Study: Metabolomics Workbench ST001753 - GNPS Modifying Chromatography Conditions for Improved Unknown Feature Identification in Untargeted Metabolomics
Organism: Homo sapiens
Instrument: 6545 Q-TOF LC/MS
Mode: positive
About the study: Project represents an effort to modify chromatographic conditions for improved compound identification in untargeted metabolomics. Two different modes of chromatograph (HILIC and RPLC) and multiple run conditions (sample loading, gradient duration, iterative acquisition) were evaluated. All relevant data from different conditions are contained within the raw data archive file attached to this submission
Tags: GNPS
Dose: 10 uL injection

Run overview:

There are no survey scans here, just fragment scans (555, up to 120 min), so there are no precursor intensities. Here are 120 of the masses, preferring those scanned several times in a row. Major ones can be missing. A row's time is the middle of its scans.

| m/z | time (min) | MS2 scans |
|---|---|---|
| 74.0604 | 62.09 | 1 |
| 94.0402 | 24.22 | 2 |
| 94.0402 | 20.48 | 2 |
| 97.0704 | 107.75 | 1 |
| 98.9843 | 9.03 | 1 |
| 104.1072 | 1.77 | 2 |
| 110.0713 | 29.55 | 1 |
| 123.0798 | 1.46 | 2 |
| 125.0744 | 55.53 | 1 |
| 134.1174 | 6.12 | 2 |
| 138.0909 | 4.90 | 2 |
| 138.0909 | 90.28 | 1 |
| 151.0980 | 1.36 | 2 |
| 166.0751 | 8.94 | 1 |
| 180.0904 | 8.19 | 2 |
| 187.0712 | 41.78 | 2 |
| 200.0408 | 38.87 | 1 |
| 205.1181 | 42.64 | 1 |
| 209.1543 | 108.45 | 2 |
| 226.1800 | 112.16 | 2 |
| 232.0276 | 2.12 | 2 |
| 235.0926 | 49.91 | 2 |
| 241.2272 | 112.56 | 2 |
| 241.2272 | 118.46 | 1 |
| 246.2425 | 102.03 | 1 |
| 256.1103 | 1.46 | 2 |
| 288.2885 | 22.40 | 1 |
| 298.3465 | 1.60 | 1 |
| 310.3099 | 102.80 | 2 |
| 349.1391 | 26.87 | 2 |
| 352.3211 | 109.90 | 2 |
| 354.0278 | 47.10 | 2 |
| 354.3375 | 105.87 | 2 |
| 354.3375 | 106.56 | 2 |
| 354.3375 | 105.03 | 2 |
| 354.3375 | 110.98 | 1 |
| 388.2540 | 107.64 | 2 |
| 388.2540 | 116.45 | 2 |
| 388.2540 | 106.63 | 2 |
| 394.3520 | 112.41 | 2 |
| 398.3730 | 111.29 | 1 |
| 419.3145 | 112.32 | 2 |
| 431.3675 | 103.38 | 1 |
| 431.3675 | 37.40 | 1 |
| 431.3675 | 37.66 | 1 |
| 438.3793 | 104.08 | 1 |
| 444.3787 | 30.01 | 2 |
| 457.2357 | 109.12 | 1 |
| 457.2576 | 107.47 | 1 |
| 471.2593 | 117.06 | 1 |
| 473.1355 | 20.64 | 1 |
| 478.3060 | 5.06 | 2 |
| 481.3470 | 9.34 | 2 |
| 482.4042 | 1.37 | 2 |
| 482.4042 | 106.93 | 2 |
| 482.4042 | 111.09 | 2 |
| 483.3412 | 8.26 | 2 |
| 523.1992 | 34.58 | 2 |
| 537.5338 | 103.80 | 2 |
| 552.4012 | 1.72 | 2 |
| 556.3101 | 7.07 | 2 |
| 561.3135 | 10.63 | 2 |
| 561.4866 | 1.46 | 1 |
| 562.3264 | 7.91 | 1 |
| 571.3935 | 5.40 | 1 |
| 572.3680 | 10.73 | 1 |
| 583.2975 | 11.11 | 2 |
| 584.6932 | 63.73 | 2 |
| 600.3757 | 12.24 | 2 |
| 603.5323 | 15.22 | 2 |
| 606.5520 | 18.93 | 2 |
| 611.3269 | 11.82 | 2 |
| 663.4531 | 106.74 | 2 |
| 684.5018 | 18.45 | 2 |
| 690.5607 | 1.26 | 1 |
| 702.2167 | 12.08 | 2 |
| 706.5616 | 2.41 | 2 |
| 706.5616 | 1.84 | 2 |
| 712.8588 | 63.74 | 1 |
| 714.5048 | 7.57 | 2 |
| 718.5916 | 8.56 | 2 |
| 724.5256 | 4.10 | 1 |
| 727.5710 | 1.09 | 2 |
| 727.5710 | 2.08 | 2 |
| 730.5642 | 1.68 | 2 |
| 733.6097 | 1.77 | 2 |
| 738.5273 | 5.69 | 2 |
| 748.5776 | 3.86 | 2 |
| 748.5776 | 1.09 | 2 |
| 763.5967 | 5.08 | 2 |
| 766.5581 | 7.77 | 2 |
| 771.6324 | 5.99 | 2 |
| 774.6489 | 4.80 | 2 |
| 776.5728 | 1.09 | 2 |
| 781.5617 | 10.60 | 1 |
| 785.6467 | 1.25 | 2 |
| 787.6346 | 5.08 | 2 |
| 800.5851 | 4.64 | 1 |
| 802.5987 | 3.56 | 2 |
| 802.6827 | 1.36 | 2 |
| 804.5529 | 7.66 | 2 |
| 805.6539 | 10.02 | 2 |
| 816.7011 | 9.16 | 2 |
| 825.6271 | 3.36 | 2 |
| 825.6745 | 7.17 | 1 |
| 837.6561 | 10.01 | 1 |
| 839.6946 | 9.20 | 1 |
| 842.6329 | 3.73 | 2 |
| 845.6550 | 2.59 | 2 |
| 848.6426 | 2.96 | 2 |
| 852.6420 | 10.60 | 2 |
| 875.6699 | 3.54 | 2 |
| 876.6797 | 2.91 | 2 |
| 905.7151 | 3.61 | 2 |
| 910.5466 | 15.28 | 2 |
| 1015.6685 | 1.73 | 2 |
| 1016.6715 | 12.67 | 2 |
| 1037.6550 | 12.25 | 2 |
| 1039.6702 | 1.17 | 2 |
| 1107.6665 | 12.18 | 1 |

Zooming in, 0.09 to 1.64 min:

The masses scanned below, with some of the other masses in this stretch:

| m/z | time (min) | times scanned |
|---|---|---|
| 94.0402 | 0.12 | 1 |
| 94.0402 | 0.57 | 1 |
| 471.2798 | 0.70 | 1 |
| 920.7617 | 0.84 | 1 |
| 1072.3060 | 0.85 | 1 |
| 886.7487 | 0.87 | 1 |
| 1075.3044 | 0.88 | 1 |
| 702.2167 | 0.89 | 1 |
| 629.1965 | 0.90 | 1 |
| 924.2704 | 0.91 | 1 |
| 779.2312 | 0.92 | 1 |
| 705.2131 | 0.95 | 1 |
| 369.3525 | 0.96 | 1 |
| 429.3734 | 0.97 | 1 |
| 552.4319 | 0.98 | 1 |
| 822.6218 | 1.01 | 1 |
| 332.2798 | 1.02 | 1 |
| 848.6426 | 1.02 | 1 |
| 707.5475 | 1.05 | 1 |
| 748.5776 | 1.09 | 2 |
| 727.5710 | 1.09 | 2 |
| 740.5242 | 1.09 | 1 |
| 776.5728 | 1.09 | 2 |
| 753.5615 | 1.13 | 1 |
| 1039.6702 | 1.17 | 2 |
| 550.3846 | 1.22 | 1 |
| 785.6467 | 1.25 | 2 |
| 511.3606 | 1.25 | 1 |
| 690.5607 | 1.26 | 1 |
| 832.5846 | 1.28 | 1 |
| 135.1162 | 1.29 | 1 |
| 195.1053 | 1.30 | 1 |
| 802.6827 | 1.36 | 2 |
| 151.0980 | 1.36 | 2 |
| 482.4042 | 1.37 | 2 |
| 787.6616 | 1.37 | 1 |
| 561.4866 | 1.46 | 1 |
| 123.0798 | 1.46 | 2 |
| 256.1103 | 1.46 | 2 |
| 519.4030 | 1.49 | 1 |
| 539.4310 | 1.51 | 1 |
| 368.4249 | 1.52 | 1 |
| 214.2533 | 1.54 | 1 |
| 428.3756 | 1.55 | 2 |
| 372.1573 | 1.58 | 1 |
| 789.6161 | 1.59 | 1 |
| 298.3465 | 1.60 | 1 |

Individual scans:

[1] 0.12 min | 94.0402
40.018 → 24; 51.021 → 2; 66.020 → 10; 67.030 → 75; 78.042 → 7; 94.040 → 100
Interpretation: Fragment formulas: 67.030 C3H3N2+, 40.018 C2H2N+. C4H4N3+; most likely C4H3N3 as [M+H]+. No structure assigned. Estimated probability 0.98.
Chance of each structure for C4H3N3 [M+H]+:
2-(cyanomethylideneamino)acetonitrile, N#CC=NCC#N 4%
1H-imidazole-5-carbonitrile, N#Cc1cnc[nH]1 4%
2-(aminomethylidene)propanedinitrile, N#CC(C#N)=CN 3%
not listed 89%

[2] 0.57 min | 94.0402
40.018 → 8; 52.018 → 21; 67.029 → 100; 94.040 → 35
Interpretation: C4H4N3+; most likely C4H3N3 as [M+H]+. No structure assigned. Estimated probability 0.99.
Chance of each structure for C4H3N3 [M+H]+:
1H-imidazole-5-carbonitrile, N#Cc1cnc[nH]1 8%
2-(aminomethylidene)propanedinitrile, N#CC(C#N)=CN 7%
not listed 85%

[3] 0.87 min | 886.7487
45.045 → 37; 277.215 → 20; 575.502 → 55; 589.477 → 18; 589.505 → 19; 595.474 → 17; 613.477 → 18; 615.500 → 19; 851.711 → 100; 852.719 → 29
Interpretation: Neutral losses: H2O + NH3 to 851.711. Fragment formulas: 851.711 C55H95O6+, 575.502 C37H67O4+. Ion formula probably C55H100NO7+.

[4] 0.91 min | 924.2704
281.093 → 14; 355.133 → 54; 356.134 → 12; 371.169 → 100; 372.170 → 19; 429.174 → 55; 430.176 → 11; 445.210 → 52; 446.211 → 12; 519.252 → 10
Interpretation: Reads as siloxane background ion. This scan alone may not settle the call. Estimated probability 0.93.

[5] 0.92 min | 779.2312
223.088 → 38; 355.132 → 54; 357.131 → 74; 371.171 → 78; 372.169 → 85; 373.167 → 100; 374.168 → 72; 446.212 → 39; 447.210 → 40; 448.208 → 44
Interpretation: Formula: undetermined. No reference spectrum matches.

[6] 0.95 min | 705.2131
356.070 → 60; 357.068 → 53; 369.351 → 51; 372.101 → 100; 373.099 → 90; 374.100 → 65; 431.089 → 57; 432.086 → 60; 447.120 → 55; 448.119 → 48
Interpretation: Formula: undetermined. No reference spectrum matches.

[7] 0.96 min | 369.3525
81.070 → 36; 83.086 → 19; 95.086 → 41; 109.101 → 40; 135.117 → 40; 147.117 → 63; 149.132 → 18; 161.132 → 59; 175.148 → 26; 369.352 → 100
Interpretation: Assigned product ions: 161.132 C12H17+, 147.117 C11H15+, 135.117 C10H15+, 95.086 C7H11+. Composition C27H45+; not identified further. Estimated probability 1.00. Likely class: Steroids and steroid derivatives.

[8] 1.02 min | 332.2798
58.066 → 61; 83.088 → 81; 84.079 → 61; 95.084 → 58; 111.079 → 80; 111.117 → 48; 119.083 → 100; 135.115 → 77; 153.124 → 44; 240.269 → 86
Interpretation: Ion formula probably C18H38NO4+. The call may need more than this one scan.

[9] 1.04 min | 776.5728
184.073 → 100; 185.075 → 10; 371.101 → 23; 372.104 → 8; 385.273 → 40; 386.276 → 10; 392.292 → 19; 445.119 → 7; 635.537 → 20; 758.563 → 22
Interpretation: Neutral losses: H2O to 758.563. Formula: undetermined. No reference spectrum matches.

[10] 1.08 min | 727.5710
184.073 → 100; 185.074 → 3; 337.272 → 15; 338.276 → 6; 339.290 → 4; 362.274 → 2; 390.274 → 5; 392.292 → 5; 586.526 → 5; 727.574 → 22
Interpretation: sphingomyelin; SM 36:3;O2; C41H79N2O6P; [M+H]+.

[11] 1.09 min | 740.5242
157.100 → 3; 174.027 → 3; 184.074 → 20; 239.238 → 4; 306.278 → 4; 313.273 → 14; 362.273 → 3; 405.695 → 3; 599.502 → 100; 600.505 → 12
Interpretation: Composition C41H75NO8P+; not identified further. Estimated probability 1.00. Likely class: Glycerophospholipids.

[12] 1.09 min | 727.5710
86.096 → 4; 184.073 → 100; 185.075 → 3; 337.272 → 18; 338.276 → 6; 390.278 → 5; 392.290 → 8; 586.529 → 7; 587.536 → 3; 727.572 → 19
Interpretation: Fragments: 586.529 C35H73NO3P+, 392.290 C20H43NO4P+, 337.272 C21H37O3+, 184.073 C5H15NO4P+, 86.096 C5H12N+. SM 36:3;O2, C41H79N2O6P, [M+H]+; sphingomyelin by its class-specific fragments. Sum composition; the individual chains are not resolved.

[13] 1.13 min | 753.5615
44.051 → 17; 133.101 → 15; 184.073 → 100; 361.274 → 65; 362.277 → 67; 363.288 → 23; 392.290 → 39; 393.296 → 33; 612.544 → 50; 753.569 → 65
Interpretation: Neutral losses: C2H8NO4P to 612.544. Fragments with one fitting formula: 133.101 C10H13+, 44.051 C2H6N+. Formula: undetermined. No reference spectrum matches.

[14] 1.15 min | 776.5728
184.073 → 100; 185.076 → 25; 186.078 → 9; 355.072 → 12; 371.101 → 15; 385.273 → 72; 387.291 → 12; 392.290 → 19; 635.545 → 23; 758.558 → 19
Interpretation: Neutral losses: H2O to 758.558. Formula: undetermined. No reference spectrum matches.

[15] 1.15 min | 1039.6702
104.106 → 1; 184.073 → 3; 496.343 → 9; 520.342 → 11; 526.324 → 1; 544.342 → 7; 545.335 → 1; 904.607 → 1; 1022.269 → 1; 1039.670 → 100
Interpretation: Composition C52H101N2O14P2+; not identified further. Another ion of the same compound would help confirm this.

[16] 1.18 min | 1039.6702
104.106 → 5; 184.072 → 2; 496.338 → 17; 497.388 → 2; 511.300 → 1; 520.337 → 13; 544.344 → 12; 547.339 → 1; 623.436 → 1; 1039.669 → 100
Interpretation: Composition C52H101N2O14P2+; not identified further. Another ion of the same compound would help confirm this.

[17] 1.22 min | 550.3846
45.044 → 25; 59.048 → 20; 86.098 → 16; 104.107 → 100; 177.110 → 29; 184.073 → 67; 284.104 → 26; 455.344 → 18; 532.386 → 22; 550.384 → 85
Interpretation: Fragment formulas: 284.104 C13H19NO4P+, 184.073 C5H15NO4P+, 104.107 C5H14NO+, 59.048 C3H7O+. Lipid: LPC 20:1 (C28H56NO7P, [M+H]+).

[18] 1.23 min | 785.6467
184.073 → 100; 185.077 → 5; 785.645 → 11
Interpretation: Likely the lipid SM 40:2;O2 (C45H89N2O6P, [M+H]+). Estimated probability 0.89.

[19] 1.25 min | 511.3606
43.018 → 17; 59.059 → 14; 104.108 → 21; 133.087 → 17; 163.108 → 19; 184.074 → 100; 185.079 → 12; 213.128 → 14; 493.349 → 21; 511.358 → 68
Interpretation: Neutral losses: H2O to 493.349. Fragments with one fitting formula: 104.108 C5H14NO+, 43.018 C2H3O+. Often a marker: 104.108 (choline); isomers are possible. Tentative formulas, best first: C28H51N2O4S+, score 0.10. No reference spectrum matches.

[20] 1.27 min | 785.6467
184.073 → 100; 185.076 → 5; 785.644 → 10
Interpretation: Likely the lipid SM 40:2;O2 (C45H89N2O6P, [M+H]+). Estimated probability 0.89.

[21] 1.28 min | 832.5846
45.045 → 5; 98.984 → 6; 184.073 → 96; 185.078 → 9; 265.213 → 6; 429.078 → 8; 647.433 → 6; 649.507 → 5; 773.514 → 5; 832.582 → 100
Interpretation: Fragments: 773.514 C45H74O8P+, 184.073 C5H15NO4P+, 98.984 H4O4P+. C48H83NO8P+; most likely C48H82NO8P as [M+H]+. No structure assigned. Estimated probability 0.75. Likely class: Glycerophospholipids.

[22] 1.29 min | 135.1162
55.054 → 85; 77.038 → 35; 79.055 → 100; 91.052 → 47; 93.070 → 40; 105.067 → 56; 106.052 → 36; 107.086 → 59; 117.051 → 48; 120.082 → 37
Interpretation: Neutral losses: C4H8 to 79.055. Fragments with one fitting formula: 107.086 C8H11+, 93.070 C7H9+, 79.055 C6H7+, 55.054 C4H7+. Tentative formulas, best first: C10H15+, score 0.46. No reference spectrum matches.

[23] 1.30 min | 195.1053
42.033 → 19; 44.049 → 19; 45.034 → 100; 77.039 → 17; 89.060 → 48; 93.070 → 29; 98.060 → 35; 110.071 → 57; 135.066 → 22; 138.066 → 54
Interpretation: Fragments with one fitting formula: 89.060 C4H9O2+, 45.034 C2H5O+. Often a marker: 89.060 (polyethylene glycol unit); isomers are possible. Formula: undetermined. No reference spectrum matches.

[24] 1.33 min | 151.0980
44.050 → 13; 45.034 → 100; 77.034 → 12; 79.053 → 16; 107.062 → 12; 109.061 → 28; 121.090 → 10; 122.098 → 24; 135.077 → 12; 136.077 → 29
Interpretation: Fragments with one fitting formula: 45.034 C2H5O+, 44.050 C2H6N+. Formula: undetermined. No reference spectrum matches.

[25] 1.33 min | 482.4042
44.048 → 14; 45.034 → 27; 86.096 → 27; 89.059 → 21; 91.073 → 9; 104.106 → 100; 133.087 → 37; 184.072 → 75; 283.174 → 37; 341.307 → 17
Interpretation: Fragments with one fitting formula: 104.106 C5H14NO+, 89.059 C4H9O2+, 86.096 C5H12N+, 45.034 C2H5O+, 44.048 C2H6N+. Often a marker: 104.106 (choline), 89.059 (polyethylene glycol unit); isomers are possible. Formula: undetermined. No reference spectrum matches.

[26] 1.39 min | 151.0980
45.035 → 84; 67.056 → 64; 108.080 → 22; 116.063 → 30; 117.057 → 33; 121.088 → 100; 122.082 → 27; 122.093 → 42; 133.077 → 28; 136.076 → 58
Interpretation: Neutral losses: CH2O to 121.088. Fragments with one fitting formula: 136.076 C8H10NO+, 108.080 C7H10N+, 45.035 C2H5O+. Often a marker: 136.076 (tyrosine immonium); isomers are possible. Formula: undetermined. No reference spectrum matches.

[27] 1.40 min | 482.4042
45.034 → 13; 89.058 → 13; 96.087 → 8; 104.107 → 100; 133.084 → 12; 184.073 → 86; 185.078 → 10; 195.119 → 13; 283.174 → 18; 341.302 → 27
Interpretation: Fragments with one fitting formula: 104.107 C5H14NO+, 89.058 C4H9O2+, 45.034 C2H5O+. Often a marker: 104.107 (choline); isomers are possible. Formula: undetermined. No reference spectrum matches.

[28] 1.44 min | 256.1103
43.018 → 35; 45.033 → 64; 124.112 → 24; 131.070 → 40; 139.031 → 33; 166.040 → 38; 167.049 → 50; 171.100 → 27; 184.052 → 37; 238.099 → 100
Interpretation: Neutral losses: H2O to 238.099. Fragment formulas: 238.099 C13H17ClNO+, 184.052 C9H11ClNO+, 45.033 C2H5O+. [M+H]+ of C13H18ClNO2; probably hydroxybupropion, CC(NC(C)(C)CO)C(=O)c1cccc(Cl)c1 or a near isomer. Estimated probability 0.90.
Chance of each structure for C13H18ClNO2 [M+H]+:
hydroxybupropion, CC(NC(C)(C)CO)C(=O)c1cccc(Cl)c1 34%
Radafaxine, CC1NC(C)(C)COC1(O)c1cccc(Cl)c1 32%
2-(4-chlorophenyl)-3,5,5-trimethylmorpholin-2-ol, CC1NC(C)(C)COC1(O)c1ccc(Cl)cc1 3%
not listed 31%

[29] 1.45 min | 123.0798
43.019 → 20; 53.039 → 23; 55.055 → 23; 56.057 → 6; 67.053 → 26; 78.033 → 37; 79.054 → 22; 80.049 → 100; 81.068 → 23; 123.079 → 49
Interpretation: Neutral losses: C2H2O to 81.068. Composition C8H11O+; not identified further. This scan alone may not settle the call.

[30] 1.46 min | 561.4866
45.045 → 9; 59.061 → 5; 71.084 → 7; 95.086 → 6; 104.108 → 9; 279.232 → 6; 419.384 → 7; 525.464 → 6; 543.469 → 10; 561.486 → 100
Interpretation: Neutral losses: 2 H2O to 525.464. Fragments with one fitting formula: 104.108 C5H14NO+, 95.086 C7H11+, 59.061 C2H7N2+. Often a marker: 104.108 (choline); isomers are possible. Formula: undetermined. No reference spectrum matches.

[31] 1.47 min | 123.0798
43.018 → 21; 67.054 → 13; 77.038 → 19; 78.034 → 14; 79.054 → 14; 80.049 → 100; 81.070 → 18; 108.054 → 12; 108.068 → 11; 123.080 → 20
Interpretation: Neutral losses: C2H6O to 77.038. Assigned ions: 81.070 C6H9+, 77.038 C6H5+, 43.018 C2H3O+. C8H11O+; most likely C8H10O as [M+H]+. No structure assigned.

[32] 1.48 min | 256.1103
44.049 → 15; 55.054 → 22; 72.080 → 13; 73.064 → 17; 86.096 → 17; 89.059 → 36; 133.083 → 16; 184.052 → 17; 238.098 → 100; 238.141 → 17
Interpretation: Assigned ions: 238.098 C13H17ClNO+, 184.052 C9H11ClNO+, 86.096 C5H12N+, 73.064 C4H9O+, 55.054 C4H7+, 44.049 C2H6N+. [M+H]+ of C13H18ClNO2; a weak lead is hydroxybupropion, CC(NC(C)(C)CO)C(=O)c1cccc(Cl)c1 or something close to it. Estimated probability 0.63.

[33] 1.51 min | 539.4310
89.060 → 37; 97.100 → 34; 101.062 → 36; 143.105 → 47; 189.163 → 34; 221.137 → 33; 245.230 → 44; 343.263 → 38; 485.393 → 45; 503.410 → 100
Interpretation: Neutral losses: 2 H2O to 503.410. Fragments: 503.410 C32H55O4+, 189.163 C14H21+, 97.100 C7H13+. Ion formula probably C32H59O6+. Much of the strong signal is not assigned to this ion.

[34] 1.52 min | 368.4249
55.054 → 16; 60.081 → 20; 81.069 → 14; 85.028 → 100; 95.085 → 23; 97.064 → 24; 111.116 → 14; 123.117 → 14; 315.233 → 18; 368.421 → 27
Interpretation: Fragments with one fitting formula: 123.117 C9H15+, 95.085 C7H11+, 85.028 C4H5O2+, 60.081 C3H10N+, 55.054 C4H7+. Often a marker: 85.028 (the acylcarnitine marker); isomers are possible. Formula: undetermined. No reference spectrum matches.

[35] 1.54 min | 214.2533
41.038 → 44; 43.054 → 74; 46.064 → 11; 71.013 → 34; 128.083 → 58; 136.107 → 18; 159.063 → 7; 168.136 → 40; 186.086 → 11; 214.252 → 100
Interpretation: Assigned ions: 43.054 C3H7+, 41.038 C3H5+. Composition C14H32N+; not identified further.

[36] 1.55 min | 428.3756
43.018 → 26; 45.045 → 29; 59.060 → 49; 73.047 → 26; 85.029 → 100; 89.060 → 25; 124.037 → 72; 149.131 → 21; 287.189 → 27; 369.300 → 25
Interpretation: Neutral losses: C3H9N to 369.300. Fragments with one fitting formula: 89.060 C4H9O2+, 85.029 C4H5O2+, 59.060 C2H7N2+, 43.018 C2H3O+. Often a marker: 89.060 (polyethylene glycol unit); isomers are possible. Formula: undetermined. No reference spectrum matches.

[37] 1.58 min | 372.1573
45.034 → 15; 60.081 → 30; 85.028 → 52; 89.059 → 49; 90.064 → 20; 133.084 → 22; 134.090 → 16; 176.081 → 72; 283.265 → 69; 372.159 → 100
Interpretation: Fragments with one fitting formula: 89.059 C4H9O2+, 85.028 C4H5O2+, 60.081 C3H10N+, 45.034 C2H5O+. Often a marker: 89.059 (polyethylene glycol unit), 85.028 (the acylcarnitine marker); isomers are possible. Formula: undetermined. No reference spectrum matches.

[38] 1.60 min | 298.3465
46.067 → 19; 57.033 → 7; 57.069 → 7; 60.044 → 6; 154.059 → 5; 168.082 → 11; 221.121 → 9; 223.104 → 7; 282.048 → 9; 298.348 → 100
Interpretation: Ion formula probably C20H44N+.

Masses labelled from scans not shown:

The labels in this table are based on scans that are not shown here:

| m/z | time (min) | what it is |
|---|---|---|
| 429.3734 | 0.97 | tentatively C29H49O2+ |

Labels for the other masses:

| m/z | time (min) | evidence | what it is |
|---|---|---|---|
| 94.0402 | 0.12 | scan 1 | probably C4H3N3 [M+H]+ |
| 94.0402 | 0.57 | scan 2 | probably C4H3N3 [M+H]+ |
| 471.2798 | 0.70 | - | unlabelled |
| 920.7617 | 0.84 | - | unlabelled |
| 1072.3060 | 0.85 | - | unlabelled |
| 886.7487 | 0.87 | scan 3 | tentatively C55H100NO7+ |
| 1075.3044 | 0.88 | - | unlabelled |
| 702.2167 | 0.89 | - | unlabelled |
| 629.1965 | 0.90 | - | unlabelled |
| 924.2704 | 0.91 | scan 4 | probably a siloxane background ion |
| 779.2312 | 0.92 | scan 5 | unlabelled |
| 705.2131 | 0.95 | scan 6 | unlabelled |
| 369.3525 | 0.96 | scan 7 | C27H45+ |
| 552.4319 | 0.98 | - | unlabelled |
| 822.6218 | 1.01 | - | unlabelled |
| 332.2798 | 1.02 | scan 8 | tentatively C18H38NO4+ |
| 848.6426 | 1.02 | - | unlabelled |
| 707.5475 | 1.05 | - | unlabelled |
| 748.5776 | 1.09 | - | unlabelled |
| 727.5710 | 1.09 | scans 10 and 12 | SM 36:3;O2, C41H79N2O6P [M+H]+ |
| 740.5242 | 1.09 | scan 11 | C41H75NO8P+ |
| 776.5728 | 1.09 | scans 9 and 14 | unlabelled |
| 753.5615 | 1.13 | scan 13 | unlabelled |
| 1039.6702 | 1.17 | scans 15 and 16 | probably C52H101N2O14P2+ |
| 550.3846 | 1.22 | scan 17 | LPC 20:1, C28H56NO7P [M+H]+ |
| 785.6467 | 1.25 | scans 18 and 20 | likely SM 40:2;O2, C45H89N2O6P [M+H]+ |
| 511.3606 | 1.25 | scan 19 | unlabelled |
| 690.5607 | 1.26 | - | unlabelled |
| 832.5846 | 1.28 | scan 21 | probably C48H82NO8P [M+H]+ |
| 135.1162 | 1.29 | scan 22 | unlabelled |
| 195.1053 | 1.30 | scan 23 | unlabelled |
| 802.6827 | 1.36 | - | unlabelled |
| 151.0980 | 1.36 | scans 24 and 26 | unlabelled |
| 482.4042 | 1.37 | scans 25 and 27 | unlabelled |
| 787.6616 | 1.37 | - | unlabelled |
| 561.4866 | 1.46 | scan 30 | unlabelled |
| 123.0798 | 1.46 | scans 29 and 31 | probably C8H10O [M+H]+ |
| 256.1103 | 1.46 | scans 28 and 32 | likely hydroxybupropion or an isomer, C13H18ClNO2 [M+H]+ |
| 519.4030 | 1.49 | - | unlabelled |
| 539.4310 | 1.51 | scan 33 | tentatively C32H59O6+ (the spectrum may be mixed) |
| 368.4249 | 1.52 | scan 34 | unlabelled |
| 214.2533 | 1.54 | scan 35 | probably C14H32N+ |
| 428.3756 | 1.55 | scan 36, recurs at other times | unlabelled (perhaps background, or a peak's tail) |
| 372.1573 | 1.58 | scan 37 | unlabelled |
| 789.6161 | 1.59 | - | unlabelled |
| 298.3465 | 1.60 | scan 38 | tentatively C20H44N+ |